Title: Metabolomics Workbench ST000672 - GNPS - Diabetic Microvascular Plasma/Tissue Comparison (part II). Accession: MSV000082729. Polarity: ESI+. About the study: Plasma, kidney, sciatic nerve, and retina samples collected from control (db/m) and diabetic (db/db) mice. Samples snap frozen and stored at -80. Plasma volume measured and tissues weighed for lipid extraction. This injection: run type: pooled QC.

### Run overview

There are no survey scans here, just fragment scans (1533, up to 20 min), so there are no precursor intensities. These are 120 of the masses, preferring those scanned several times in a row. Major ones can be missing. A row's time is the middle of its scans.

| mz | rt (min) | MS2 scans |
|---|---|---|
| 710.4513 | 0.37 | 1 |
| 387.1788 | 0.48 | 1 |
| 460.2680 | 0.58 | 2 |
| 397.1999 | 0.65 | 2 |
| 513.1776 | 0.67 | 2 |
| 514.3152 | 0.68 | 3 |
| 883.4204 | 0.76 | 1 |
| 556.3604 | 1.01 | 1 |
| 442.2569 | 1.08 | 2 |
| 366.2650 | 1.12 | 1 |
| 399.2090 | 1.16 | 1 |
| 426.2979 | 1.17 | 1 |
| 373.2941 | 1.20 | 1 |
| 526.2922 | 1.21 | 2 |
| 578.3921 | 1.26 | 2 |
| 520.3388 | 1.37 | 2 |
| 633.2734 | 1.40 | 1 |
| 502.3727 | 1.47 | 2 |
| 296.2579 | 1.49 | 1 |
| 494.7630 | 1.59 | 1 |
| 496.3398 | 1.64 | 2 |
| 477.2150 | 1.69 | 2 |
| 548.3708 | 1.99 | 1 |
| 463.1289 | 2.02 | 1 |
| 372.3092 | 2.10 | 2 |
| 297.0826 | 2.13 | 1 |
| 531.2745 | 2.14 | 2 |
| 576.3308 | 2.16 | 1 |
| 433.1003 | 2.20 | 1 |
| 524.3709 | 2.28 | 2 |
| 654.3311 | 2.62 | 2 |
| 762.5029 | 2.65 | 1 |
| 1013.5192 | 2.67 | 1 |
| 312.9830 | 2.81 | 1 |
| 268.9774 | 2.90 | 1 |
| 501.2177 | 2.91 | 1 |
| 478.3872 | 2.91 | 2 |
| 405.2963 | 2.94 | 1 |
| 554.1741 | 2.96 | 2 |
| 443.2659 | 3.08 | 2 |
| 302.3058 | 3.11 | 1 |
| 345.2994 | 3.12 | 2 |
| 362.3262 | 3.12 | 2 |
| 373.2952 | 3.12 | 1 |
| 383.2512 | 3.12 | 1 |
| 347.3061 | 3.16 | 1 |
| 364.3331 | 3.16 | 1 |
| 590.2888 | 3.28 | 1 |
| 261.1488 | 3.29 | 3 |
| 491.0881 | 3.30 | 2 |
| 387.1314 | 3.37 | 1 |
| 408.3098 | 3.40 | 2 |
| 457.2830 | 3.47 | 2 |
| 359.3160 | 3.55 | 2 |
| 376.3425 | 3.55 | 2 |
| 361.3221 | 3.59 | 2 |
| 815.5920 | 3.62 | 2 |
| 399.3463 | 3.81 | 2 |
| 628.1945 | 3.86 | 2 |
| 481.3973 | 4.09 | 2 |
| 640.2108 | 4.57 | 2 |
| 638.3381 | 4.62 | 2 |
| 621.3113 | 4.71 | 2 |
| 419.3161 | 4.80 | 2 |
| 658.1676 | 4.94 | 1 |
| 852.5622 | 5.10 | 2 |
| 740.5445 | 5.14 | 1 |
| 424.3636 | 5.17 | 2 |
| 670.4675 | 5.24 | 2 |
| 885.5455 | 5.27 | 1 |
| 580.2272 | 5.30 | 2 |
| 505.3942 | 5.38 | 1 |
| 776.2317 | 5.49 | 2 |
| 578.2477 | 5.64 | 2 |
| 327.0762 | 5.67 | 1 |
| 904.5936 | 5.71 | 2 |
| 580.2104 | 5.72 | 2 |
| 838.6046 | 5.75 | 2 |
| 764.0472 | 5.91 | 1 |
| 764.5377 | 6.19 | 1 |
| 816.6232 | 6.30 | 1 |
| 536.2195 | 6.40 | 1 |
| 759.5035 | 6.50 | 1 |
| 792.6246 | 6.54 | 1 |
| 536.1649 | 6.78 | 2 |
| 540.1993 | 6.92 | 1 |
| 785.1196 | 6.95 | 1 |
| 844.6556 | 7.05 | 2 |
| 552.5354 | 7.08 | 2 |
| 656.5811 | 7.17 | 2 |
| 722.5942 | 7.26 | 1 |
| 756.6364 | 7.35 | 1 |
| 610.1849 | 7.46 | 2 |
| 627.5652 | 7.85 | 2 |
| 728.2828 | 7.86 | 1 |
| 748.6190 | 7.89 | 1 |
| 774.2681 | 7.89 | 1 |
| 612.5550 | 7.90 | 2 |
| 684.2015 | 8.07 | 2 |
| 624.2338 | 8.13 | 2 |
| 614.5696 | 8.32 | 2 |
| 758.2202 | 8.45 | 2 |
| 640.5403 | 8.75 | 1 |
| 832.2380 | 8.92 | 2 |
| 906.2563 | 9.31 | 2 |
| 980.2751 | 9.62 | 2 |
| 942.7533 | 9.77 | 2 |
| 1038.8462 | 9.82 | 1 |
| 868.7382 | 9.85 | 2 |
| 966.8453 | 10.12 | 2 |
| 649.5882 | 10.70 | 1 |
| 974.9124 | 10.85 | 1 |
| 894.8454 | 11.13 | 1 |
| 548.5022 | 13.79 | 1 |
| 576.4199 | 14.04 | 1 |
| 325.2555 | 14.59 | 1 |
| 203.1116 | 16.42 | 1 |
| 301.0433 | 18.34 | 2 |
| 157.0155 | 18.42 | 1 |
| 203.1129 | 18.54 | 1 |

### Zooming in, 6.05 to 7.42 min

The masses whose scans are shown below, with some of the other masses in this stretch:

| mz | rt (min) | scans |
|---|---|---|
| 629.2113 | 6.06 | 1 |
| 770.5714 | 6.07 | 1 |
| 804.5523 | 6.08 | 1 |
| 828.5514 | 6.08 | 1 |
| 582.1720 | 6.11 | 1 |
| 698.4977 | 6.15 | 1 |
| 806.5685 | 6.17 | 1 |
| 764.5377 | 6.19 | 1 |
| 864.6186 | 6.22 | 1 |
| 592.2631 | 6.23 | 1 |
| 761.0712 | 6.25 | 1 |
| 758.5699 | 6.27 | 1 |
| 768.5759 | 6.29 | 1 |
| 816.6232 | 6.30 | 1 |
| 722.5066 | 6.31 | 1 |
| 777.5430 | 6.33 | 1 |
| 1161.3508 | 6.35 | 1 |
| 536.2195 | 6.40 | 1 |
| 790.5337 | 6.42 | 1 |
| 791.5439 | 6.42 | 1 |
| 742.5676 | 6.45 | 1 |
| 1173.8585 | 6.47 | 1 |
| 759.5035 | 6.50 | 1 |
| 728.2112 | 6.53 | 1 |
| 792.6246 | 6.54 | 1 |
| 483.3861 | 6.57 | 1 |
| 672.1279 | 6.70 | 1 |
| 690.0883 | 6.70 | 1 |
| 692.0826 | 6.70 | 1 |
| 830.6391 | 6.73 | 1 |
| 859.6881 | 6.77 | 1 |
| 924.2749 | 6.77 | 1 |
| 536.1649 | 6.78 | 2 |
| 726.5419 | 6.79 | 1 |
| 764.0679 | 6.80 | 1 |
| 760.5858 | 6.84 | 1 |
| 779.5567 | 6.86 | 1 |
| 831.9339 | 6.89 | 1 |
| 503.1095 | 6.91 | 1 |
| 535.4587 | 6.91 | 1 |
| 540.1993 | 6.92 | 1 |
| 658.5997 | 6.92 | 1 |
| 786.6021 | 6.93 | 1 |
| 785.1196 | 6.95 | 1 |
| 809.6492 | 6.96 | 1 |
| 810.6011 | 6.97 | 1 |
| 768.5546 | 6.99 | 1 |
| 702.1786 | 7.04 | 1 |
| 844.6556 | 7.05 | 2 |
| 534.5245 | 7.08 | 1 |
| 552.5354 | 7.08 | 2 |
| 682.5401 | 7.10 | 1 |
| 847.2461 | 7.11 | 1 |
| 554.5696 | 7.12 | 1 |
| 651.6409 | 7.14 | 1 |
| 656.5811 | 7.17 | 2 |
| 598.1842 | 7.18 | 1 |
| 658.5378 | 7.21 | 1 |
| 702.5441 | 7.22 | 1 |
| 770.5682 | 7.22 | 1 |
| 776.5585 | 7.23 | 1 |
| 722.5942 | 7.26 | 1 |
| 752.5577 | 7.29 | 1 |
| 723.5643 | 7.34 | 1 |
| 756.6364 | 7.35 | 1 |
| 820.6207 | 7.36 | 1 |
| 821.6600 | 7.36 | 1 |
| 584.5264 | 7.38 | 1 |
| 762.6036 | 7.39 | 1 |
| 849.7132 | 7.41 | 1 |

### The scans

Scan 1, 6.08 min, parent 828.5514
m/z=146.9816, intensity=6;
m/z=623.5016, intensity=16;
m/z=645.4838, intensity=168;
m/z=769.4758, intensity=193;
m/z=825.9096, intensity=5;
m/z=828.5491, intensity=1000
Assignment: Likely formula C46H80NO8P ([M+Na]+, ion C46H80NNaO8P+). Confidence 0.92.
Peaks: 828.5491 = C46H80NNaO8P+ precursor; 769.4758 = C43H71NaO8P+ (loss of C3H9N)

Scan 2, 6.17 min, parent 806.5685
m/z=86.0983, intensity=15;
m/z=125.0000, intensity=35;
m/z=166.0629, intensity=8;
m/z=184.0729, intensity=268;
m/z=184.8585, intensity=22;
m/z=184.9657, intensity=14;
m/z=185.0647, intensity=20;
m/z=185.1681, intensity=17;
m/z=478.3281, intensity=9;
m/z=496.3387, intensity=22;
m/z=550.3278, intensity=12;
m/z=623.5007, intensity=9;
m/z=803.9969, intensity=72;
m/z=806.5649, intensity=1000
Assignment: Lipid: PC 38:6 (C46H80NO8P, [M+H]+). Sum composition; the individual chains are not resolved.
Peaks: 806.5649 = C46H81NO8P+ precursor; 550.3278 = C30H49NO6P+; 496.3387 = C24H51NO7P+; 184.0729 = C5H15NO4P+; 125.0000 = C2H6O4P+

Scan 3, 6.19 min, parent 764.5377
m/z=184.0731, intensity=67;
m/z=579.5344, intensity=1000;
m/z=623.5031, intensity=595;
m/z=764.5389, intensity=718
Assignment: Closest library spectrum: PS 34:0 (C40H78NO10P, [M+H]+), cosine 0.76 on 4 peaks; too weak to name it. No confident formula.

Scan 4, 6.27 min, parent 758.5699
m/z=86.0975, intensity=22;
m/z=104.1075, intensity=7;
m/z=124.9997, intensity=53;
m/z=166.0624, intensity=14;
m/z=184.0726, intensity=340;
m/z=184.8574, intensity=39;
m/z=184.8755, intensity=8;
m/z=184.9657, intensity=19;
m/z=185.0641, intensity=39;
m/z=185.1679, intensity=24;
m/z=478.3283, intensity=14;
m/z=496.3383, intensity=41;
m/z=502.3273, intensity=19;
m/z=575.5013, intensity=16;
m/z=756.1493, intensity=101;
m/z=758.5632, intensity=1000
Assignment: phosphatidylcholine; PC 34:2; C42H80NO8P; [M+H]+.
Peaks: 758.5632 = C42H81NO8P+ precursor; 575.5013 = C37H67O4+ (loss of C5H14NO4P); 502.3273 = C26H49NO6P+; 496.3383 = C24H51NO7P+; 478.3283 = C24H49NO6P+; 184.0726 = C5H15NO4P+; 166.0624 = C5H13NO3P+; 124.9997 = C2H6O4P+; 86.0975 = C5H12N+

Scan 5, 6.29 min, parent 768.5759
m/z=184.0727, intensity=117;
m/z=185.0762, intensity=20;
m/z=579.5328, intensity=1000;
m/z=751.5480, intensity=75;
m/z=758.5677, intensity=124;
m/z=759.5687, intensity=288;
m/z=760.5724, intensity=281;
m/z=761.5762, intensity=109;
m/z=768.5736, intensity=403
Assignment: PG 34:0, C40H79O10P, [M+NH4]+; phosphatidylglycerol (or its isomer BMP) by its class-specific fragments.
Peaks: 768.5736 = C40H83NO10P+ precursor; 751.5480 = C40H80O10P+ (loss of NH3); 579.5328 = C37H71O4+

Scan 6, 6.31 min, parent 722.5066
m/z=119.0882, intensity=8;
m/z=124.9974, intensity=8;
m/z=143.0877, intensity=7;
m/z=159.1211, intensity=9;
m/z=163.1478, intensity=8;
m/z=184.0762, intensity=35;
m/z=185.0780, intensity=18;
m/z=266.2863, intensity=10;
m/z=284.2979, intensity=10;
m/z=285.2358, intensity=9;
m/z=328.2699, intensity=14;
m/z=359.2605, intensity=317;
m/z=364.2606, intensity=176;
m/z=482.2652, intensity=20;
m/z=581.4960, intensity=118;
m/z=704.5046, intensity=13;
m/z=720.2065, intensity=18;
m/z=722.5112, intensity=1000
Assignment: Ion formula C41H73NO7P+; adduct and structure open. Confidence 1.00.
Peaks: 722.5112 = C41H73NO7P+ precursor; 704.5046 = C41H71NO6P+ (loss of H2O); 581.4960 = C39H65O3+ (loss of C2H8NO4P); 482.2652 = C25H41NO6P+; 364.2606 = C18H39NO4P+; 359.2605 = C23H35O3+; 184.0762 = C12H10NO+

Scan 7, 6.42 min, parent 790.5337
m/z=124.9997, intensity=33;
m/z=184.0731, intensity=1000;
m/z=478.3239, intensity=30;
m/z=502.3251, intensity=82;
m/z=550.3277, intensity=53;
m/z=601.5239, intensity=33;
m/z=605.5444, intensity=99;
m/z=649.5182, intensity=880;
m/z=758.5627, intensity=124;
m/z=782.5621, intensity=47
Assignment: Best ion formula, uncertain: C45H77NO8P+.

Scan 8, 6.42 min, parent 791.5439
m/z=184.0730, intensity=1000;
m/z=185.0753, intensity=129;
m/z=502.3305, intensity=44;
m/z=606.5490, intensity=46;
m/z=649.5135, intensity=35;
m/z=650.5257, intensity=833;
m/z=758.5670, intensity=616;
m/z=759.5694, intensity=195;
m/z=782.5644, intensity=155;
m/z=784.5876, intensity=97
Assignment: Best ion formula, uncertain: C45H77NO8P+. What was isolated is the M+1 isotope of that ion.

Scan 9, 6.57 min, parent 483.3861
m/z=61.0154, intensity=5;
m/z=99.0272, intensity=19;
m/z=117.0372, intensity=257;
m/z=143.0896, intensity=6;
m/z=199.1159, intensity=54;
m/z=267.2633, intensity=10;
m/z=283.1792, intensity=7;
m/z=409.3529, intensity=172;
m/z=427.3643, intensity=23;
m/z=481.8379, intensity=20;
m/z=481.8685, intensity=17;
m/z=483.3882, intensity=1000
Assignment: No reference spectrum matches. Formula candidates: C29H55O3S+, score 0.22.

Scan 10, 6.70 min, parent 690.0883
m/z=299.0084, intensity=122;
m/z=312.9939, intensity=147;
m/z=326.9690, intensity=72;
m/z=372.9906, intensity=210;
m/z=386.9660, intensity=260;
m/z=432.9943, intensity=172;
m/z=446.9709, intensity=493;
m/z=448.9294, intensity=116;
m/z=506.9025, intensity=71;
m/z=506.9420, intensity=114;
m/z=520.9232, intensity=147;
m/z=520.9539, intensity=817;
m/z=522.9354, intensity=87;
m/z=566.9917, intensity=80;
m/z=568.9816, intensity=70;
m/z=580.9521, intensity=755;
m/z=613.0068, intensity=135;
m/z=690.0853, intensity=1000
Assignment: Reads as inorganic or metal-containing ion. Confidence 0.80.

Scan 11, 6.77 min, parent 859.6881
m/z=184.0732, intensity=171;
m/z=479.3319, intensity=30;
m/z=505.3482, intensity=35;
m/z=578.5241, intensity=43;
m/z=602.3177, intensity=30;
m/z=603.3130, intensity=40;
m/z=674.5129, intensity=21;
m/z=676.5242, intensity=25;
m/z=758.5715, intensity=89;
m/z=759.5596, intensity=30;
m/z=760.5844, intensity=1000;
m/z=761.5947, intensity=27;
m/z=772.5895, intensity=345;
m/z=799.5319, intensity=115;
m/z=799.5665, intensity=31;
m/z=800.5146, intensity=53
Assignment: Best ion formula, uncertain: C48H96N2O8P+. Confidence 0.73.
Peaks: 772.5895 = C43H83NO8P+ (loss of C5H13N); 760.5844 = C42H83NO8P+ (loss of C6H13N); 758.5715 = C42H81NO8P+ (loss of C6H15N); 184.0732 = C5H15NO4P+

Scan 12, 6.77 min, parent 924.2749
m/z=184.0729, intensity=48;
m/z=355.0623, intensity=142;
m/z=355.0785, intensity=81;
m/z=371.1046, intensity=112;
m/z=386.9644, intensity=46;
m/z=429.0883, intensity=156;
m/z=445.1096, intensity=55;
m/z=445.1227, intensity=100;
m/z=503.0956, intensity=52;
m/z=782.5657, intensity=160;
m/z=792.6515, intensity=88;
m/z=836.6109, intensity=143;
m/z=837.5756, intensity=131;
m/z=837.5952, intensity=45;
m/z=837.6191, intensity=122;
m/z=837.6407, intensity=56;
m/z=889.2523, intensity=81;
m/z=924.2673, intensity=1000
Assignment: Reads as siloxane background ion. A better scan would help confirm this. Confidence 0.85.

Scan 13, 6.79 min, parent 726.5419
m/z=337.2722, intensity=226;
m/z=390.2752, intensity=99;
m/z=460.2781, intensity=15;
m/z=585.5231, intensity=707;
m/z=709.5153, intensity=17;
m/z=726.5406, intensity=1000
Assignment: Lipid PE O-36:4 (C41H76NO7P, [M+H]+); chains and positions are not fixed. Confidence 0.97.
Peaks: 726.5406 = C41H77NO7P+ precursor; 585.5231 = C39H69O3+ (loss of C2H8NO4P); 390.2752 = C20H41NO4P+; 337.2722 = C21H37O3+

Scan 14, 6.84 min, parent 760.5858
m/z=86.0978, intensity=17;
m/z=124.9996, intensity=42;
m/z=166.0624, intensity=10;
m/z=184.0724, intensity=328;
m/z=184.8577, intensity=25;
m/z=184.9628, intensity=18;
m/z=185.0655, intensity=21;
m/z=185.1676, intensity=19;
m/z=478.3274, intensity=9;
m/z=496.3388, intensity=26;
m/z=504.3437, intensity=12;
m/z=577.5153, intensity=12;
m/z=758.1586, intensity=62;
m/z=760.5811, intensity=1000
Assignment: PC 34:1, C42H82NO8P, [M+H]+; phosphatidylcholine by its class-specific fragments. Sum composition; the individual chains are not resolved.
Peaks: 760.5811 = C42H83NO8P+ precursor; 496.3388 = C24H51NO7P+; 124.9996 = C2H6O4P+

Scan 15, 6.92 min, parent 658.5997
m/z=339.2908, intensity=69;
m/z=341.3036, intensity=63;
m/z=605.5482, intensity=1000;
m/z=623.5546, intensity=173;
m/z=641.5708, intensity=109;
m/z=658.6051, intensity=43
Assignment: Best ion formula, uncertain: C39H80NO6+.
Peaks: 658.6051 = C39H80NO6+ precursor; 641.5708 = C39H77O6+ (loss of NH3); 605.5482 = C39H73O4+ (loss of 2 H2O + NH3); 341.3036 = C21H41O3+; 339.2908 = C21H39O3+

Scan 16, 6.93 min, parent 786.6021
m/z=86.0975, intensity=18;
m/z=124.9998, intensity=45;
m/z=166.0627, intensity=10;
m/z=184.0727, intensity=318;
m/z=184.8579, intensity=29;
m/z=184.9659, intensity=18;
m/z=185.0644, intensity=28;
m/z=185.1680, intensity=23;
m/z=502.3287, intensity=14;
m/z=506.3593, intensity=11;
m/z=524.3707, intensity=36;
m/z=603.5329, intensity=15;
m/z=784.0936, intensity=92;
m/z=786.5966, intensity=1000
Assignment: PC 36:2, C44H84NO8P, [M+H]+; phosphatidylcholine by its class-specific fragments.
Peaks: 786.5966 = C44H85NO8P+ precursor; 603.5329 = C39H71O4+ (loss of C5H14NO4P); 524.3707 = C26H55NO7P+; 502.3287 = C26H49NO6P+; 184.0727 = C5H15NO4P+; 124.9998 = C2H6O4P+; 86.0975 = C5H12N+

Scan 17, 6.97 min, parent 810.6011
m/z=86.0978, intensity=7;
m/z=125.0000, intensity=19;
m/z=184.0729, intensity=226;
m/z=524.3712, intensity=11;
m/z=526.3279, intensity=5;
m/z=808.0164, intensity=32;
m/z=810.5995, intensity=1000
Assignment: Lipid: PC 38:4 (C46H84NO8P, [M+H]+). Only the total of carbons and double bonds is known.
Peaks: 810.5995 = C46H85NO8P+ precursor; 524.3712 = C26H55NO7P+; 184.0729 = C5H15NO4P+; 125.0000 = C2H6O4P+

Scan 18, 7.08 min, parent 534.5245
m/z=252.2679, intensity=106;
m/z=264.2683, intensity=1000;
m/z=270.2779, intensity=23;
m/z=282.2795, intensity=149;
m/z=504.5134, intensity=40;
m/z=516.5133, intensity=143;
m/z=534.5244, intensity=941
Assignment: Ion formula C35H68NO2+; adduct and structure open. Confidence 1.00.
Peaks: 534.5244 = C35H68NO2+ precursor; 516.5133 = C35H66NO+ (loss of H2O); 282.2795 = C18H36NO+; 264.2683 = C18H34N+; 252.2679 = C17H34N+

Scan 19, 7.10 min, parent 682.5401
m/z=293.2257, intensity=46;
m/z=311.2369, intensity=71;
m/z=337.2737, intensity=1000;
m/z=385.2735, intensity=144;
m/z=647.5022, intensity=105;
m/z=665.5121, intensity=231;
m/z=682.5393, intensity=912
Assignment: DG 18:2_22:6, C43H68O5, [M+NH4]+; diacylglycerol by its class-specific fragments. Chain lengths come from the fragments; sn-positions and double-bond positions are open.
Peaks: 682.5393 = C43H72NO5+ precursor; 665.5121 = C43H69O5+ (loss of NH3); 647.5022 = C43H67O4+ (loss of H2O + NH3); 385.2735 = C25H37O3+; 337.2737 = C21H37O3+; 311.2369 = C22H31O+; 293.2257 = C22H29+

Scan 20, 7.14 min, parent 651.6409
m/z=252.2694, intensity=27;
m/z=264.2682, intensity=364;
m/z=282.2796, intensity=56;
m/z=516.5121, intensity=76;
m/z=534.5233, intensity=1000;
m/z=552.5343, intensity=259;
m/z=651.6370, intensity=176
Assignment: Lipid Cer 41:2;O2 (C41H79NO3, [M+NH4]+); chains and positions are not fixed. Confidence 0.91.
Peaks: 651.6370 = C41H83N2O3+ precursor; 552.5343 = C35H70NO3+ (loss of C6H13N); 534.5233 = C35H68NO2+ (loss of C6H15NO); 282.2796 = C18H36NO+; 264.2682 = C18H34N+

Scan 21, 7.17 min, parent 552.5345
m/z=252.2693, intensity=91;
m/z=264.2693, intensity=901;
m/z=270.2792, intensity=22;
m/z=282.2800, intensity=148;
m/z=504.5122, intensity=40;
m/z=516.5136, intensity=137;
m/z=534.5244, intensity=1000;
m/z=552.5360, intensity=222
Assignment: Level 3: Cer 18:1;O2/17:0 | C35H69NO3 | [M+H]+.
Peaks: 552.5360 = C35H70NO3+ precursor; 534.5244 = C35H68NO2+ (loss of H2O); 516.5136 = C35H66NO+ (loss of 2 H2O); 504.5122 = C34H66NO+ (loss of CH4O2); 282.2800 = C18H36NO+; 264.2693 = C18H34N+; 252.2693 = C17H34N+

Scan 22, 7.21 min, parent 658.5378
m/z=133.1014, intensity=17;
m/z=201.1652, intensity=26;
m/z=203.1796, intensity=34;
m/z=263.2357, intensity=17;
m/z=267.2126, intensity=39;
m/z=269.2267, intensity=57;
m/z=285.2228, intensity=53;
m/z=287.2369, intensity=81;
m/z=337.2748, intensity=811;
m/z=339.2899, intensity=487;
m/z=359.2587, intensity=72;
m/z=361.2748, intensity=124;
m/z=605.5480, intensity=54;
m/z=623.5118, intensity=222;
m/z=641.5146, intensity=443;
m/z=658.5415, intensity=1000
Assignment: Best ion formula, uncertain: C41H72NO5+.
Peaks: 658.5415 = C41H72NO5+ precursor; 641.5146 = C41H69O5+ (loss of NH3); 361.2748 = C23H37O3+; 359.2587 = C23H35O3+; 339.2899 = C21H39O3+; 337.2748 = C21H37O3+; 287.2369 = C20H31O+; 285.2228 = C20H29O+; 269.2267 = C20H29+; 267.2126 = C20H27+; 203.1796 = C15H23+

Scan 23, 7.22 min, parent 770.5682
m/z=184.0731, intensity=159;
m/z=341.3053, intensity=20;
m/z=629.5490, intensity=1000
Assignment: Ion formula C43H81NO8P+; adduct and structure open. Confidence 1.00. Likely class: Glycerophospholipids.
Peaks: 629.5490 = C41H73O4+ (loss of C2H8NO4P); 184.0731 = C5H15NO4P+

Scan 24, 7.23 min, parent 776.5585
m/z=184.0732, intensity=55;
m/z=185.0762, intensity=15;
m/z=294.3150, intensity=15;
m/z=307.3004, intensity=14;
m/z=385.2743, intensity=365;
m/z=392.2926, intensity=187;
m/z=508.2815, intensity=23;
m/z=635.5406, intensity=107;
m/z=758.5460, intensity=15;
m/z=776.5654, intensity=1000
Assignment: Ion formula C45H79NO7P+; adduct and structure open. Confidence 1.00. Likely class: Glycerophospholipids.
Peaks: 776.5654 = C45H79NO7P+ precursor; 758.5460 = C45H77NO6P+ (loss of H2O); 635.5406 = C43H71O3+ (loss of C2H8NO4P); 508.2815 = C27H43NO6P+; 392.2926 = C20H43NO4P+; 184.0732 = C5H15NO4P+

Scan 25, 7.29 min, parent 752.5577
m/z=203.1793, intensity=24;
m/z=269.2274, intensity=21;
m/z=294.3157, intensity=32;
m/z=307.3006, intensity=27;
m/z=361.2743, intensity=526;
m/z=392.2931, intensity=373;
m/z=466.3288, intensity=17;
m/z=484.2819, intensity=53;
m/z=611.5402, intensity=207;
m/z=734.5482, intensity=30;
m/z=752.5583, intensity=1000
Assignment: Lipid PE O-38:5 (C43H78NO7P, [M+H]+); chains and positions are not fixed. Confidence 0.99.
Peaks: 752.5583 = C43H79NO7P+ precursor; 734.5482 = C43H77NO6P+ (loss of H2O); 611.5402 = C41H71O3+ (loss of C2H8NO4P); 484.2819 = C25H43NO6P+; 361.2743 = C23H37O3+; 307.3006 = C21H39O+; 294.3157 = C20H40N+; 269.2274 = C20H29+; 203.1793 = C15H23+

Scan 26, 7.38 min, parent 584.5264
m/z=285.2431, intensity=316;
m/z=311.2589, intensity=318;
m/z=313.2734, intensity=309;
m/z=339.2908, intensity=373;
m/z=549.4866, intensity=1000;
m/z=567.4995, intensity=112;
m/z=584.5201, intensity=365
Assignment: [M+NH4]+ of DG 32:1, C35H66O5 (rule-based lipid annotation).
Peaks: 584.5201 = C35H70NO5+ precursor; 567.4995 = C35H67O5+ (loss of NH3); 549.4866 = C35H65O4+ (loss of H2O + NH3); 339.2908 = C21H39O3+; 313.2734 = C19H37O3+; 311.2589 = C19H35O3+; 285.2431 = C17H33O3+

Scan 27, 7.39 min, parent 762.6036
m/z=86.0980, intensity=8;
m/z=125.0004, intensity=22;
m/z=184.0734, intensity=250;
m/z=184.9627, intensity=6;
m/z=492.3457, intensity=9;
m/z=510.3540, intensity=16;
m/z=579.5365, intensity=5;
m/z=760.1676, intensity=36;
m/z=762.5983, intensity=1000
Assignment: Lipid: PC 34:0 (C42H84NO8P, [M+H]+).
Peaks: 762.5983 = C42H85NO8P+ precursor; 510.3540 = C25H53NO7P+; 184.0734 = C5H15NO4P+; 125.0004 = C2H6O4P+

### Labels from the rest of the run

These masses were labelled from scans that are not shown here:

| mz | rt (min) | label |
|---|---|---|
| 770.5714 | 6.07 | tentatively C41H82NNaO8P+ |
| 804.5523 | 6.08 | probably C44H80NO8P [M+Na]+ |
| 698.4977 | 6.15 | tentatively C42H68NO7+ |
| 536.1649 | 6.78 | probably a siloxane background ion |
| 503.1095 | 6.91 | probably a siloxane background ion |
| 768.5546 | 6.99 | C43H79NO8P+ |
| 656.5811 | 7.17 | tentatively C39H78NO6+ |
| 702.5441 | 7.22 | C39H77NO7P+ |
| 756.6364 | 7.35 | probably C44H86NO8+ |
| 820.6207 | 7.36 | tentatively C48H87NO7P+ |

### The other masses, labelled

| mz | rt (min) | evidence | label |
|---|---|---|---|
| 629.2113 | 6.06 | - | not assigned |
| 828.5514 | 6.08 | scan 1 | probably C46H80NO8P [M+Na]+ |
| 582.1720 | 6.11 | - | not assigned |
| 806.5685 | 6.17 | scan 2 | PC 38:6, C46H80NO8P [M+H]+ |
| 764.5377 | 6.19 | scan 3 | not assigned |
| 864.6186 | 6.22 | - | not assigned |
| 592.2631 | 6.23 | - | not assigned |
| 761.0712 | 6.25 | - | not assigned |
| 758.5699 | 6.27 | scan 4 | PC 34:2, C42H80NO8P [M+H]+ |
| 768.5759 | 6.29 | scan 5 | PG 34:0 or its isomer BMP, C40H79O10P [M+NH4]+ |
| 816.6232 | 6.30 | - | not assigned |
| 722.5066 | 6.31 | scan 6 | C41H73NO7P+ |
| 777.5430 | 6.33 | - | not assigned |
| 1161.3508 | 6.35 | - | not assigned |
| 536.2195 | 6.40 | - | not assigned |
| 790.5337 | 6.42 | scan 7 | tentatively C45H77NO8P+ |
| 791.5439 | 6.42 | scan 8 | perhaps an isotope peak of C45H77NO8P+ |
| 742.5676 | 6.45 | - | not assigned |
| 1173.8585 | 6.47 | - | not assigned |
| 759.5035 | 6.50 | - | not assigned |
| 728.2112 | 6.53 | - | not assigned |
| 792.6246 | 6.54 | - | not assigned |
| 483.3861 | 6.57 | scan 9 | not assigned |
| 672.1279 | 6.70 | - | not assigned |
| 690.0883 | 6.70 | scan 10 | probably an inorganic or metal-containing ion |
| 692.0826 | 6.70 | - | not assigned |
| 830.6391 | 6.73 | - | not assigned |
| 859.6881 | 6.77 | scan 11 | tentatively C48H96N2O8P+ |
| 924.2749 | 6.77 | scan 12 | probably a siloxane background ion |
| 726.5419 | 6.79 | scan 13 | PE O-36:4, C41H76NO7P [M+H]+ |
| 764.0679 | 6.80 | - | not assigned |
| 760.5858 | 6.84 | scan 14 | PC 34:1, C42H82NO8P [M+H]+ |
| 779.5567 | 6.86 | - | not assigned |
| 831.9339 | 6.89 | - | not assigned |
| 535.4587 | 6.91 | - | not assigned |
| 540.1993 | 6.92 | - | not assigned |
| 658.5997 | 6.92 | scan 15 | tentatively C39H80NO6+ |
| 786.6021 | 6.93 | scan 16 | PC 36:2, C44H84NO8P [M+H]+ |
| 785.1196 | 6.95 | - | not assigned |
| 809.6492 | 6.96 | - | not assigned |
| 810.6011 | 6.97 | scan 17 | PC 38:4, C46H84NO8P [M+H]+ |
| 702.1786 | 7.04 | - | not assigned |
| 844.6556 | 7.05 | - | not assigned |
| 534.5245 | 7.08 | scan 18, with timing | probably [M+H-H2O]+ of the molecule that gives 552.5354 (Cer 18:1;O2/17:0) |
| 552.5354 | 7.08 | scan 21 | Cer 18:1;O2/17:0, C35H69NO3 [M+H]+ |
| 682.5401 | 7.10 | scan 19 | DG 18:2_22:6, C43H68O5 [M+NH4]+ |
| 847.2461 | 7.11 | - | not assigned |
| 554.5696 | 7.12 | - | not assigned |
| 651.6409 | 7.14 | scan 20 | Cer 41:2;O2, C41H79NO3 [M+NH4]+ |
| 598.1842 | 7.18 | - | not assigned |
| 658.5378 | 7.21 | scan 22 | tentatively C41H72NO5+ |
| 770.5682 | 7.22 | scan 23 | C43H81NO8P+ |
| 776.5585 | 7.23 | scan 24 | C45H79NO7P+ |
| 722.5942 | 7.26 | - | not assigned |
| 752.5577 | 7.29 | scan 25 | PE O-38:5, C43H78NO7P [M+H]+ |
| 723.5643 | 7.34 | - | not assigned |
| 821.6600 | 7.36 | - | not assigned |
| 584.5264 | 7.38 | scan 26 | DG 32:1, C35H66O5 [M+NH4]+ |
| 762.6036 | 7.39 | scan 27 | PC 34:0, C42H84NO8P [M+H]+ |
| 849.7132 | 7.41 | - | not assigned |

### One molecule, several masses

- At 7.08 min, 2 masses probably come from one molecule, Cer 18:1;O2/17:0 (C35H69NO3): 552.5354 [M+H]+ and 534.5245 [M+H-H2O]+.